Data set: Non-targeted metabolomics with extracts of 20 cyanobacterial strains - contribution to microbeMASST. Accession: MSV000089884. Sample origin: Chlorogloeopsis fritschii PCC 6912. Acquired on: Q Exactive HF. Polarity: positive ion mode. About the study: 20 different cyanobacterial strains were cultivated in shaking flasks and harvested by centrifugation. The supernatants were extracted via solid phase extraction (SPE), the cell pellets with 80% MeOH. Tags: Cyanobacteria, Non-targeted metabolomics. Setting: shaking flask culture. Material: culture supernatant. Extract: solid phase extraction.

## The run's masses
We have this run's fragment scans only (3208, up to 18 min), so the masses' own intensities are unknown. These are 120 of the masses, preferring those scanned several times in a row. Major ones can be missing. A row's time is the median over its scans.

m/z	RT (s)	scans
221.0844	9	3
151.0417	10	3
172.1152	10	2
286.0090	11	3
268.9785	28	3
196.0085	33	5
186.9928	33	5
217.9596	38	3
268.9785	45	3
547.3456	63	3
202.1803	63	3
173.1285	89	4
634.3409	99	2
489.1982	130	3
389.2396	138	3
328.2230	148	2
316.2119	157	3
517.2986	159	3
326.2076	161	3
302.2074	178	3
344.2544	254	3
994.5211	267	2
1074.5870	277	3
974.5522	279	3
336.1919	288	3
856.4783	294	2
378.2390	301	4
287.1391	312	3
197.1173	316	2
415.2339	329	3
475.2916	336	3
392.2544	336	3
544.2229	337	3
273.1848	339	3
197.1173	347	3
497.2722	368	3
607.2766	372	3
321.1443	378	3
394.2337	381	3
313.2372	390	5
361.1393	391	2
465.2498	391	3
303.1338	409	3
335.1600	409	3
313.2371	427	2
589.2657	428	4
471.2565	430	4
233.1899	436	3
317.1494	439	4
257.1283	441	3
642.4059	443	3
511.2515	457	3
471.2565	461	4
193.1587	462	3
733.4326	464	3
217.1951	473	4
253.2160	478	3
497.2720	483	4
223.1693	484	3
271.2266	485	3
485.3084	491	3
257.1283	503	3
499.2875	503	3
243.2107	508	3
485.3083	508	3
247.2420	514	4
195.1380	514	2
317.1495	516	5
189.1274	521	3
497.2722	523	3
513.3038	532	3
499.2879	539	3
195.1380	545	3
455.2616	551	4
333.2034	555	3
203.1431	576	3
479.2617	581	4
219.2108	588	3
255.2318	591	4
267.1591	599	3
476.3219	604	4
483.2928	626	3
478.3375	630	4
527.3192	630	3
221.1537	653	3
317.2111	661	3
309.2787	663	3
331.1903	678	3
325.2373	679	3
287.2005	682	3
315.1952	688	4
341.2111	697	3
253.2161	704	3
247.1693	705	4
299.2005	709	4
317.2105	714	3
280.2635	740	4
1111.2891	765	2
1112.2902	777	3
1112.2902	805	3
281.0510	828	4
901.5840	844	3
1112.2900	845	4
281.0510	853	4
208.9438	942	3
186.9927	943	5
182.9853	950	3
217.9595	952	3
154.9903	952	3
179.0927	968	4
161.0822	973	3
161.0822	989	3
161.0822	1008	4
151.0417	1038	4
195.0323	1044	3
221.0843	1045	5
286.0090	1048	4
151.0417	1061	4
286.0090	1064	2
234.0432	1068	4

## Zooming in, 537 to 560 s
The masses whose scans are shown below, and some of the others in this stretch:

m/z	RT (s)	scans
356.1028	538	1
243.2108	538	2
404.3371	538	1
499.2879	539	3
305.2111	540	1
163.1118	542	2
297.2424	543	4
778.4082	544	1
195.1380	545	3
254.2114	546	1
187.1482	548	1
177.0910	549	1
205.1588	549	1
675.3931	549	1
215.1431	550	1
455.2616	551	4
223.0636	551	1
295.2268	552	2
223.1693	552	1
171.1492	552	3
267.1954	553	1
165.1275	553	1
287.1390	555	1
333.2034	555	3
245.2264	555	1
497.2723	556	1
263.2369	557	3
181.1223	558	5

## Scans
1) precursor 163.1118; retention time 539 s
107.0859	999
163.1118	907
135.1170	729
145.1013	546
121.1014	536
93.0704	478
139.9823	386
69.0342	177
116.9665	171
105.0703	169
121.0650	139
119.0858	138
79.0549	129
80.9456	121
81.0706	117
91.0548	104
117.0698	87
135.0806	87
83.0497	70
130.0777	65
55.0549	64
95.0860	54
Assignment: The ion is C11H15O+. (p = 1.00).
Peak formulas, by exact mass: 55.0549 C4H7+; 69.0342 C4H5O+ (loss of C7H10); 79.0549 C6H7+ (loss of C5H8O); 81.0706 C6H9+ (loss of C5H6O); 83.0497 C5H7O+ (loss of C6H8); 91.0548 C7H7+ (loss of C4H8O); 93.0704 C7H9+ (loss of C4H6O); 95.0860 C7H11+ (loss of C4H4O); 105.0703 C8H9+ (loss of C3H6O); 107.0859 C8H11+ (loss of C3H4O); 117.0698 C9H9+ (loss of C2H6O); 119.0858 C9H11+ (loss of C2H4O); 121.0650 C8H9O+ (loss of C3H6); 121.1014 C9H13+ (loss of C2H2O); 135.0806 C9H11O+ (loss of C2H4); 135.1170 C10H15+ (loss of CO); 145.1013 C11H13+ (loss of H2O); 163.1118 C11H15O+ precursor

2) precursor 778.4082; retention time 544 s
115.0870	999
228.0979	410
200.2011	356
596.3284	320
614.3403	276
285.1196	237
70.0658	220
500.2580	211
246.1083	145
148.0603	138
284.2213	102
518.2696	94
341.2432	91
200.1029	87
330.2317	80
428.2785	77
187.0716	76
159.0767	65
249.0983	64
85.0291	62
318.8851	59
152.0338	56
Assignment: Fragments with one fitting formula: 159.0767 C6H11N2O3+, 115.0870 C5H11N2O+, 85.0291 C4H5O2+. Formula: undetermined. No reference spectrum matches.

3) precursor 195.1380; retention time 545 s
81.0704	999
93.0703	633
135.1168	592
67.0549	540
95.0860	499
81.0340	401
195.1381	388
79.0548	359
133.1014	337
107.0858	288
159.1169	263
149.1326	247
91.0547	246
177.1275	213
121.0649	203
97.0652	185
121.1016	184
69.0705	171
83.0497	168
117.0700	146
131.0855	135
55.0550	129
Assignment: The ion is C12H19O2+. (p = 1.00).
Peak formulas, by exact mass: 55.0550 C4H7+; 67.0549 C5H7+; 69.0705 C5H9+; 79.0548 C6H7+; 81.0340 C5H5O+; 81.0704 C6H9+; 83.0497 C5H7O+; 91.0547 C7H7+; 93.0703 C7H9+; 95.0860 C7H11+; 97.0652 C6H9O+ (loss of C6H10O); 107.0858 C8H11+ (loss of C4H8O2); 117.0700 C9H9+; 121.0649 C8H9O+ (loss of C4H10O); 121.1016 C9H13+ (loss of C3H6O2); 131.0855 C10H11+; 133.1014 C10H13+ (loss of C2H6O2); 135.1168 C10H15+ (loss of C2H4O2); 149.1326 C11H17+ (loss of CH2O2); 159.1169 C12H15+ (loss of 2 H2O); 177.1275 C12H17O+ (loss of H2O); 195.1381 C12H19O2+ precursor

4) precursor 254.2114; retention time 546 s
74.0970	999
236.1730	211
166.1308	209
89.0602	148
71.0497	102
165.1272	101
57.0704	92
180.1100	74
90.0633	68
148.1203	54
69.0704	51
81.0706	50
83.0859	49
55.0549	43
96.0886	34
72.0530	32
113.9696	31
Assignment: The ion is C15H28NO2+. (p = 0.94).
Peak formulas, by exact mass: 55.0549 C4H7+; 57.0704 C4H9+; 69.0704 C5H9+; 71.0497 C4H7O+; 81.0706 C6H9+; 83.0859 C6H11+; 165.1272 C11H17O+ (loss of C4H11NO)

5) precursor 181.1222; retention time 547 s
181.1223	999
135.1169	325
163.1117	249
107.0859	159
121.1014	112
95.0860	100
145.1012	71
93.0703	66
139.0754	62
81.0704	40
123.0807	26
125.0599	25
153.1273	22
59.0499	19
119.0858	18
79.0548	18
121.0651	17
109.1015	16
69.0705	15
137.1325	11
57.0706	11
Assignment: Putatively Dihydroactinidiolide (C11H16O2, [M+H]+): CC1(C)CCCC2(C)OC(=O)C=C12. (Benzofurans).
Peak formulas, by exact mass: 57.0706 C4H9+; 59.0499 C3H7O+; 69.0705 C5H9+; 79.0548 C6H7+; 81.0704 C6H9+; 93.0703 C7H9+ (loss of C4H8O2); 95.0860 C7H11+ (loss of C4H6O2); 107.0859 C8H11+ (loss of C3H6O2); 109.1015 C8H13+ (loss of C3H4O2); 119.0858 C9H11+ (loss of C2H6O2); 121.0651 C8H9O+ (loss of C3H8O); 121.1014 C9H13+ (loss of C2H4O2); 123.0807 C8H11O+ (loss of C3H6O); 125.0599 C7H9O2+ (loss of C4H8); 135.1169 C10H15+ (loss of CH2O2); 137.1325 C10H17+ (loss of CO2); 139.0754 C8H11O2+ (loss of C3H6); 145.1012 C11H13+ (loss of 2 H2O); 153.1273 C10H17O+ (loss of CO); 163.1117 C11H15O+ (loss of H2O); 181.1223 C11H17O2+ precursor

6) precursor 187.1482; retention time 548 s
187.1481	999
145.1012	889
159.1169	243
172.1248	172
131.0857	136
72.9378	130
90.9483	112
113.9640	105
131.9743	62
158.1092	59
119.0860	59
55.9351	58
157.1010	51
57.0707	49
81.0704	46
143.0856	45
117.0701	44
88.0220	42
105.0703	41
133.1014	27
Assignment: The ion is C14H19+. (p = 1.00).
Peak formulas, by exact mass: 57.0707 C4H9+; 81.0704 C6H9+; 105.0703 C8H9+ (loss of C6H10); 117.0701 C9H9+ (loss of C5H10); 119.0860 C9H11+ (loss of C5H8); 131.0857 C10H11+ (loss of C4H8); 143.0856 C11H11+ (loss of C3H8); 145.1012 C11H13+ (loss of C3H6); 157.1010 C12H13+ (loss of C2H6); 159.1169 C12H15+ (loss of C2H4); 172.1248 C13H16+•; 187.1481 C14H19+ precursor

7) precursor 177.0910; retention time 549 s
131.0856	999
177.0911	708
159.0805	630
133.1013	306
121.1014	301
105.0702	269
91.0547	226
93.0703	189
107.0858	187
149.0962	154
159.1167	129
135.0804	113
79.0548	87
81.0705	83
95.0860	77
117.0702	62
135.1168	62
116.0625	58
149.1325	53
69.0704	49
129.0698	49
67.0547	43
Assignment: The ion is C11H13O2+. A better scan would help confirm this. (p = 0.98).
Peak formulas, by exact mass: 67.0547 C5H7+; 69.0704 C5H9+; 79.0548 C6H7+ (loss of C5H6O2); 81.0705 C6H9+ (loss of C5H4O2); 91.0547 C7H7+ (loss of C4H6O2); 93.0703 C7H9+ (loss of C4H4O2); 95.0860 C7H11+ (loss of C4H2O2); 105.0702 C8H9+ (loss of C3H4O2); 107.0858 C8H11+ (loss of C3H2O2); 117.0702 C9H9+ (loss of C2H4O2); 121.1014 C9H13+ (loss of C2O2); 129.0698 C10H9+ (loss of CH4O2); 131.0856 C10H11+ (loss of CH2O2); 133.1013 C10H13+ (loss of CO2); 135.0804 C9H11O+ (loss of C2H2O); 149.0962 C10H13O+ (loss of CO); 159.0805 C11H11O+ (loss of H2O); 177.0911 C11H13O2+ precursor

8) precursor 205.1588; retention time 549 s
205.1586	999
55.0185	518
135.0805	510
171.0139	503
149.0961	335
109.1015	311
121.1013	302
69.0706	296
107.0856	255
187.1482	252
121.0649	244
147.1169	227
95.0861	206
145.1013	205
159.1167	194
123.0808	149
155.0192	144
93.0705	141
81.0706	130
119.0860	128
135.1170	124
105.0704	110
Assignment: The ion is C14H21O+. (p = 1.00).
Peak formulas, by exact mass: 55.0185 C3H3O+; 69.0706 C5H9+; 81.0706 C6H9+; 93.0705 C7H9+; 95.0861 C7H11+; 105.0704 C8H9+; 107.0856 C8H11+ (loss of C6H10O); 109.1015 C8H13+ (loss of C6H8O); 119.0860 C9H11+ (loss of C5H10O); 121.0649 C8H9O+ (loss of C6H12); 121.1013 C9H13+ (loss of C5H8O); 123.0808 C8H11O+ (loss of C6H10); 135.0805 C9H11O+ (loss of C5H10); 135.1170 C10H15+ (loss of C4H6O); 145.1013 C11H13+ (loss of C3H8O); 147.1169 C11H15+ (loss of C3H6O); 149.0961 C10H13O+ (loss of C4H8); 159.1167 C12H15+ (loss of C2H6O); 187.1482 C14H19+ (loss of H2O); 205.1586 C14H21O+ precursor

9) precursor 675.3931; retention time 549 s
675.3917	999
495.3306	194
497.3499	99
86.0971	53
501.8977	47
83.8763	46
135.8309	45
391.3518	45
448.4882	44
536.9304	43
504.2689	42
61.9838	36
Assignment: Losses from the precursor: C6H12O6 to 495.3306. Fragments with one fitting formula: 86.0971 C5H12N+. Possible markers: 86.0971 (leucine or isoleucine immonium). Formula: undetermined. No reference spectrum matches.

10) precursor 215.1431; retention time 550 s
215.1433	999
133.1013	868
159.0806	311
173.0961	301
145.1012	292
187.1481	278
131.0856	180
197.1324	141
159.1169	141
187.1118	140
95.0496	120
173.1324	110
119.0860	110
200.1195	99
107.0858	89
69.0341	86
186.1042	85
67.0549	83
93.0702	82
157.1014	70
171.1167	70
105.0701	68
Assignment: The ion is C15H19O+. (p = 1.00).
Peak formulas, by exact mass: 67.0549 C5H7+; 69.0341 C4H5O+; 93.0702 C7H9+; 95.0496 C6H7O+; 105.0701 C8H9+; 107.0858 C8H11+; 119.0860 C9H11+ (loss of C6H8O); 131.0856 C10H11+ (loss of C5H8O); 133.1013 C10H13+ (loss of C5H6O); 145.1012 C11H13+ (loss of C4H6O); 157.1014 C12H13+ (loss of C3H6O); 159.0806 C11H11O+ (loss of C4H8); 159.1169 C12H15+ (loss of C3H4O); 171.1167 C13H15+ (loss of C2H4O); 173.0961 C12H13O+ (loss of C3H6); 173.1324 C13H17+ (loss of C2H2O); 187.1118 C13H15O+ (loss of C2H4); 187.1481 C14H19+ (loss of CO); 197.1324 C15H17+ (loss of H2O); 200.1195 C14H16O+•; 215.1433 C15H19O+ precursor

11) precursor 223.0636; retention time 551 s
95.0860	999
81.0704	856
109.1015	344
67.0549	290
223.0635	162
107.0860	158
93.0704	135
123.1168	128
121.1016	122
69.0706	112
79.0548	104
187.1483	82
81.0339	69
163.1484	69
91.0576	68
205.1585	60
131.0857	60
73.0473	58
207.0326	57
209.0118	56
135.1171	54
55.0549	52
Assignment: Fragments with one fitting formula: 131.0857 C10H11+, 107.0860 C8H11+, 95.0860 C7H11+, 93.0704 C7H9+, 81.0704 C6H9+, 81.0339 C5H5O+, 79.0548 C6H7+. Formula: undetermined. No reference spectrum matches.

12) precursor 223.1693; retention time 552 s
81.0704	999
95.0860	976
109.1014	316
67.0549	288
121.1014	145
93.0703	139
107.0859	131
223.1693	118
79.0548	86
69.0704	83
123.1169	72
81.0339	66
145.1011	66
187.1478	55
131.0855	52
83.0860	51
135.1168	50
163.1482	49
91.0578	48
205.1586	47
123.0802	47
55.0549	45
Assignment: The ion is C14H23O2+. (p = 1.00).
Peak formulas, by exact mass: 55.0549 C4H7+; 67.0549 C5H7+; 69.0704 C5H9+; 79.0548 C6H7+; 81.0339 C5H5O+; 81.0704 C6H9+; 83.0860 C6H11+; 93.0703 C7H9+; 95.0860 C7H11+; 107.0859 C8H11+; 109.1014 C8H13+; 121.1014 C9H13+; 123.0802 C8H11O+; 123.1169 C9H15+; 135.1168 C10H15+ (loss of C4H8O2); 145.1011 C11H13+; 163.1482 C12H19+ (loss of C2H4O2); 187.1478 C14H19+ (loss of 2 H2O); 205.1586 C14H21O+ (loss of H2O); 223.1693 C14H23O2+ precursor

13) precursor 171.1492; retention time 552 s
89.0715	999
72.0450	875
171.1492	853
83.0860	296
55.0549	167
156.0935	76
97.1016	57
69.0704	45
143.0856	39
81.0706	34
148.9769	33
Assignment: Likely formula C9H18N2O ([M+H]+, ion C9H19N2O+). (p = 0.91).
Structure candidates for C9H18N2O [M+H]+, most likely first: 3-Cyclohexyl-1,1-dimethylurea, CN(C)C(=O)NC1CCCCC1 (49%); none of these (51%)
Peak formulas, by exact mass: 55.0549 C4H7+; 69.0704 C5H9+; 72.0450 C3H6NO+ (loss of C6H13N); 83.0860 C6H11+ (loss of C3H8N2O); 89.0715 C3H9N2O+ (loss of C6H10); 97.1016 C7H13+ (loss of C2H6N2O); 171.1492 C9H19N2O+ precursor

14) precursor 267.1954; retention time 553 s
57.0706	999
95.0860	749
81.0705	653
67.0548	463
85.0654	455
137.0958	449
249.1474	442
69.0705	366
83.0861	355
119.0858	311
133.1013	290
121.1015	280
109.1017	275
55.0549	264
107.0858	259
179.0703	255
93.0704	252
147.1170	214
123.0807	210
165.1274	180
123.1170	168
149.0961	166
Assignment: The ion is C16H27O3+. (p = 0.99).
Peak formulas, by exact mass: 55.0549 C4H7+; 57.0706 C4H9+; 67.0548 C5H7+; 69.0705 C5H9+; 81.0705 C6H9+; 83.0861 C6H11+; 85.0654 C5H9O+; 93.0704 C7H9+; 95.0860 C7H11+; 107.0858 C8H11+; 109.1017 C8H13+; 119.0858 C9H11+; 121.1015 C9H13+; 123.0807 C8H11O+; 123.1170 C9H15+; 133.1013 C10H13+; 137.0958 C9H13O+; 147.1170 C11H15+; 149.0961 C10H13O+; 165.1274 C11H17O+

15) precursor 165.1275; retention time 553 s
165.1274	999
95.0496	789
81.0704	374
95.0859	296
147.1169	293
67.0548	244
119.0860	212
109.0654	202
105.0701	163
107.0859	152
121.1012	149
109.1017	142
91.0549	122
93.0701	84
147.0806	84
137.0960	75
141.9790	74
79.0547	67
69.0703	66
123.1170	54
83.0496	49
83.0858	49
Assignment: The ion is C11H17O+. (p = 1.00).
Peak formulas, by exact mass: 67.0548 C5H7+ (loss of C6H10O); 69.0703 C5H9+ (loss of C6H8O); 79.0547 C6H7+ (loss of C5H10O); 81.0704 C6H9+ (loss of C5H8O); 83.0496 C5H7O+ (loss of C6H10); 83.0858 C6H11+ (loss of C5H6O); 91.0549 C7H7+ (loss of C4H10O); 93.0701 C7H9+ (loss of C4H8O); 95.0496 C6H7O+ (loss of C5H10); 95.0859 C7H11+ (loss of C4H6O); 105.0701 C8H9+ (loss of C3H8O); 107.0859 C8H11+ (loss of C3H6O); 109.0654 C7H9O+ (loss of C4H8); 109.1017 C8H13+ (loss of C3H4O); 119.0860 C9H11+ (loss of C2H6O); 121.1012 C9H13+ (loss of C2H4O); 123.1170 C9H15+ (loss of C2H2O); 137.0960 C9H13O+ (loss of C2H4); 147.1169 C11H15+ (loss of H2O); 165.1274 C11H17O+ precursor

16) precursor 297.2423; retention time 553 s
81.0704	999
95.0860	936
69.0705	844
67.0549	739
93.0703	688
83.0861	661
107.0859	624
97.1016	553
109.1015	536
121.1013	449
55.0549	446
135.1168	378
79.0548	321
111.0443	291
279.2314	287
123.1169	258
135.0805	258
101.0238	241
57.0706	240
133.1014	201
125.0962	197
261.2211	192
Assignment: Tentatively the lipid FA 18:1;O2 (C18H34O4, [M+H-H2O]+). (p = 0.53).
Peak formulas, by exact mass: 55.0549 C4H7+; 57.0706 C4H9+; 67.0549 C5H7+; 69.0705 C5H9+; 79.0548 C6H7+; 81.0704 C6H9+; 83.0861 C6H11+; 93.0703 C7H9+; 95.0860 C7H11+; 97.1016 C7H13+; 101.0238 C4H5O3+; 107.0859 C8H11+; 109.1015 C8H13+; 111.0443 C6H7O2+; 121.1013 C9H13+; 123.1169 C9H15+; 125.0962 C8H13O+; 133.1014 C10H13+; 135.0805 C9H11O+; 135.1168 C10H15+; 261.2211 C18H29O+ (loss of 2 H2O)

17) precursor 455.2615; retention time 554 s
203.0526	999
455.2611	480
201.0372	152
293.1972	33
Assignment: Likely formula C22H40O8 ([M+Na]+, ion C22H40NaO8+). (p = 0.83).
Peak formulas, by exact mass: 201.0372 C6H10NaO6+; 203.0526 C6H12NaO6+; 455.2611 C22H40NaO8+ precursor

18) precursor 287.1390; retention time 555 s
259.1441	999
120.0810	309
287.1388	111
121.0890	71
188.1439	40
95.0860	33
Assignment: The ion is C16H19N2O3+. (p = 0.98).
Peak formulas, by exact mass: 120.0810 C8H10N+; 259.1441 C15H19N2O2+ (loss of CO); 287.1388 C16H19N2O3+ precursor

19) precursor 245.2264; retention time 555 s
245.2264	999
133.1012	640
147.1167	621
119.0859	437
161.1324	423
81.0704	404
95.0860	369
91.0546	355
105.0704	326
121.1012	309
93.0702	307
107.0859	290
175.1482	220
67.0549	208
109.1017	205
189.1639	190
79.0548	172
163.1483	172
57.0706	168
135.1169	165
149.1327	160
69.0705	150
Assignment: The ion is C18H29+. (p = 1.00).
Peak formulas, by exact mass: 57.0706 C4H9+; 67.0549 C5H7+; 69.0705 C5H9+; 79.0548 C6H7+; 81.0704 C6H9+; 91.0546 C7H7+; 93.0702 C7H9+; 95.0860 C7H11+; 105.0704 C8H9+; 107.0859 C8H11+; 109.1017 C8H13+; 119.0859 C9H11+; 121.1012 C9H13+; 133.1012 C10H13+; 135.1169 C10H15+; 147.1167 C11H15+ (loss of C7H14); 149.1327 C11H17+ (loss of C7H12); 161.1324 C12H17+ (loss of C6H12); 163.1483 C12H19+ (loss of C6H10); 175.1482 C13H19+ (loss of C5H10); 189.1639 C14H21+ (loss of C4H8); 245.2264 C18H29+ precursor

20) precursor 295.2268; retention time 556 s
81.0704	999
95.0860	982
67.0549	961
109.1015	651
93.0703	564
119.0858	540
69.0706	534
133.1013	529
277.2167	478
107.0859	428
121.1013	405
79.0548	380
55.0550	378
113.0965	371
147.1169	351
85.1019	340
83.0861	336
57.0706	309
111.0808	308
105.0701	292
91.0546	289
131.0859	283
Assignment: The ion is C18H31O3+. (p = 1.00).
Peak formulas, by exact mass: 55.0550 C4H7+; 57.0706 C4H9+; 67.0549 C5H7+; 69.0706 C5H9+; 79.0548 C6H7+; 81.0704 C6H9+; 83.0861 C6H11+; 85.1019 C6H13+; 91.0546 C7H7+; 93.0703 C7H9+; 95.0860 C7H11+; 105.0701 C8H9+; 107.0859 C8H11+; 109.1015 C8H13+; 111.0808 C7H11O+; 113.0965 C7H13O+; 119.0858 C9H11+; 121.1013 C9H13+; 131.0859 C10H11+; 133.1013 C10H13+; 147.1169 C11H15+; 277.2167 C18H29O2+ (loss of H2O)

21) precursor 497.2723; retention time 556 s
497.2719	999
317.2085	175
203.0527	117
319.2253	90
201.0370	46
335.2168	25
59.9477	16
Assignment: Likely formula C24H42O9 ([M+Na]+, ion C24H42NaO9+). (p = 0.99).
Peak formulas, by exact mass: 201.0370 C6H10NaO6+; 203.0527 C6H12NaO6+; 319.2253 C18H32NaO3+; 497.2719 C24H42NaO9+ precursor

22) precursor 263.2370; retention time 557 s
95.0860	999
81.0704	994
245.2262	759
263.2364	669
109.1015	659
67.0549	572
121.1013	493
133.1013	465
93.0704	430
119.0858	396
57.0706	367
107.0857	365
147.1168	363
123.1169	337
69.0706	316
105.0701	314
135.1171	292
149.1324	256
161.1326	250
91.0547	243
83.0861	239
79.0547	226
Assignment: The ion is C18H31O+. (p = 1.00). Likely class: Fatty Acyls.
Peak formulas, by exact mass: 57.0706 C4H9+; 67.0549 C5H7+; 69.0706 C5H9+; 79.0547 C6H7+; 81.0704 C6H9+; 83.0861 C6H11+; 91.0547 C7H7+; 93.0704 C7H9+; 95.0860 C7H11+; 105.0701 C8H9+; 107.0857 C8H11+; 109.1015 C8H13+; 119.0858 C9H11+; 121.1013 C9H13+; 123.1169 C9H15+; 133.1013 C10H13+; 135.1171 C10H15+; 147.1168 C11H15+; 149.1324 C11H17+; 161.1326 C12H17+; 245.2262 C18H29+ (loss of H2O); 263.2364 C18H31O+ precursor

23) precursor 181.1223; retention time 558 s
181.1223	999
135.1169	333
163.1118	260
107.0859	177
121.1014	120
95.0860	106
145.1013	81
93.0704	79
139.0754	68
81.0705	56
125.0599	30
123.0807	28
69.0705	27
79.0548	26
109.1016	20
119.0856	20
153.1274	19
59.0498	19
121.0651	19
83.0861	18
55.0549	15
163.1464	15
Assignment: C11H16O2, seen as [M+H]+. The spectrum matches Dihydroactinidiolide, CC1(C)CCCC2(C)OC(=O)C=C12 (MSI level 2). Compound class: Organoheterocyclic compounds / Benzofurans.
Peak formulas, by exact mass: 55.0549 C4H7+; 59.0498 C3H7O+; 69.0705 C5H9+; 79.0548 C6H7+; 81.0705 C6H9+; 83.0861 C6H11+ (loss of C5H6O2); 93.0704 C7H9+ (loss of C4H8O2); 95.0860 C7H11+ (loss of C4H6O2); 107.0859 C8H11+ (loss of C3H6O2); 109.1016 C8H13+ (loss of C3H4O2); 119.0856 C9H11+ (loss of C2H6O2); 121.0651 C8H9O+ (loss of C3H8O); 121.1014 C9H13+ (loss of C2H4O2); 123.0807 C8H11O+ (loss of C3H6O); 125.0599 C7H9O2+ (loss of C4H8); 135.1169 C10H15+ (loss of CH2O2); 139.0754 C8H11O2+ (loss of C3H6); 145.1013 C11H13+ (loss of 2 H2O); 153.1274 C10H17O+ (loss of CO); 163.1118 C11H15O+ (loss of H2O); 181.1223 C11H17O2+ precursor

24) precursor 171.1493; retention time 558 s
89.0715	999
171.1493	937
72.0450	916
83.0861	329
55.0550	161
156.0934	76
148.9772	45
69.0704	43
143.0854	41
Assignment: Likely formula C9H18N2O ([M+H]+, ion C9H19N2O+). (p = 0.91).
Structure candidates for C9H18N2O [M+H]+, most likely first: 3-Cyclohexyl-1,1-dimethylurea, CN(C)C(=O)NC1CCCCC1 (49%); none of these (51%)
Peak formulas, by exact mass: 55.0550 C4H7+; 69.0704 C5H9+; 72.0450 C3H6NO+ (loss of C6H13N); 83.0861 C6H11+ (loss of C3H8N2O); 89.0715 C3H9N2O+ (loss of C6H10); 171.1493 C9H19N2O+ precursor

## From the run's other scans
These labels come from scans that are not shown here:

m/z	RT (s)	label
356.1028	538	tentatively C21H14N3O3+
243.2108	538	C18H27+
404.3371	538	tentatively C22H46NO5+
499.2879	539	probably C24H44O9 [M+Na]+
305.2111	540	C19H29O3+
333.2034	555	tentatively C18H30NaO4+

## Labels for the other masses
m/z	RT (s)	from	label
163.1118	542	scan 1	C11H15O+
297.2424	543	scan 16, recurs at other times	tentatively FA 18:1;O2, C18H34O4 [M+H-H2O]+ (perhaps background, or a peak's tail)
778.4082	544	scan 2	not assigned
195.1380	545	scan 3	C12H19O2+
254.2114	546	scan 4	C15H28NO2+
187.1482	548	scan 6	C14H19+
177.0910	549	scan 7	probably C11H13O2+
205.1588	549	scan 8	C14H21O+
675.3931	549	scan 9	not assigned
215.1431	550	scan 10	C15H19O+
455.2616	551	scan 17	probably C22H40O8 [M+Na]+
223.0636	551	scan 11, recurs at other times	not assigned (perhaps background, or a peak's tail)
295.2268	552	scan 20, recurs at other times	C18H31O3+ (perhaps background, or a peak's tail)
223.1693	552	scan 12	C14H23O2+
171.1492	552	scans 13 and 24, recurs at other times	probably C9H18N2O [M+H]+ (perhaps background, or a peak's tail)
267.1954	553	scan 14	C16H27O3+
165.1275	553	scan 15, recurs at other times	C11H17O+ (perhaps background, or a peak's tail)
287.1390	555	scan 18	C16H19N2O3+
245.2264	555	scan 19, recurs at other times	C18H29+ (perhaps background, or a peak's tail)
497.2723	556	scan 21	probably C24H42O9 [M+Na]+
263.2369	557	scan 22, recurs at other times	C18H31O+ (perhaps background, or a peak's tail)
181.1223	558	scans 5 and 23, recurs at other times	putatively Dihydroactinidiolide, C11H16O2 [M+H]+ (perhaps background, or a peak's tail)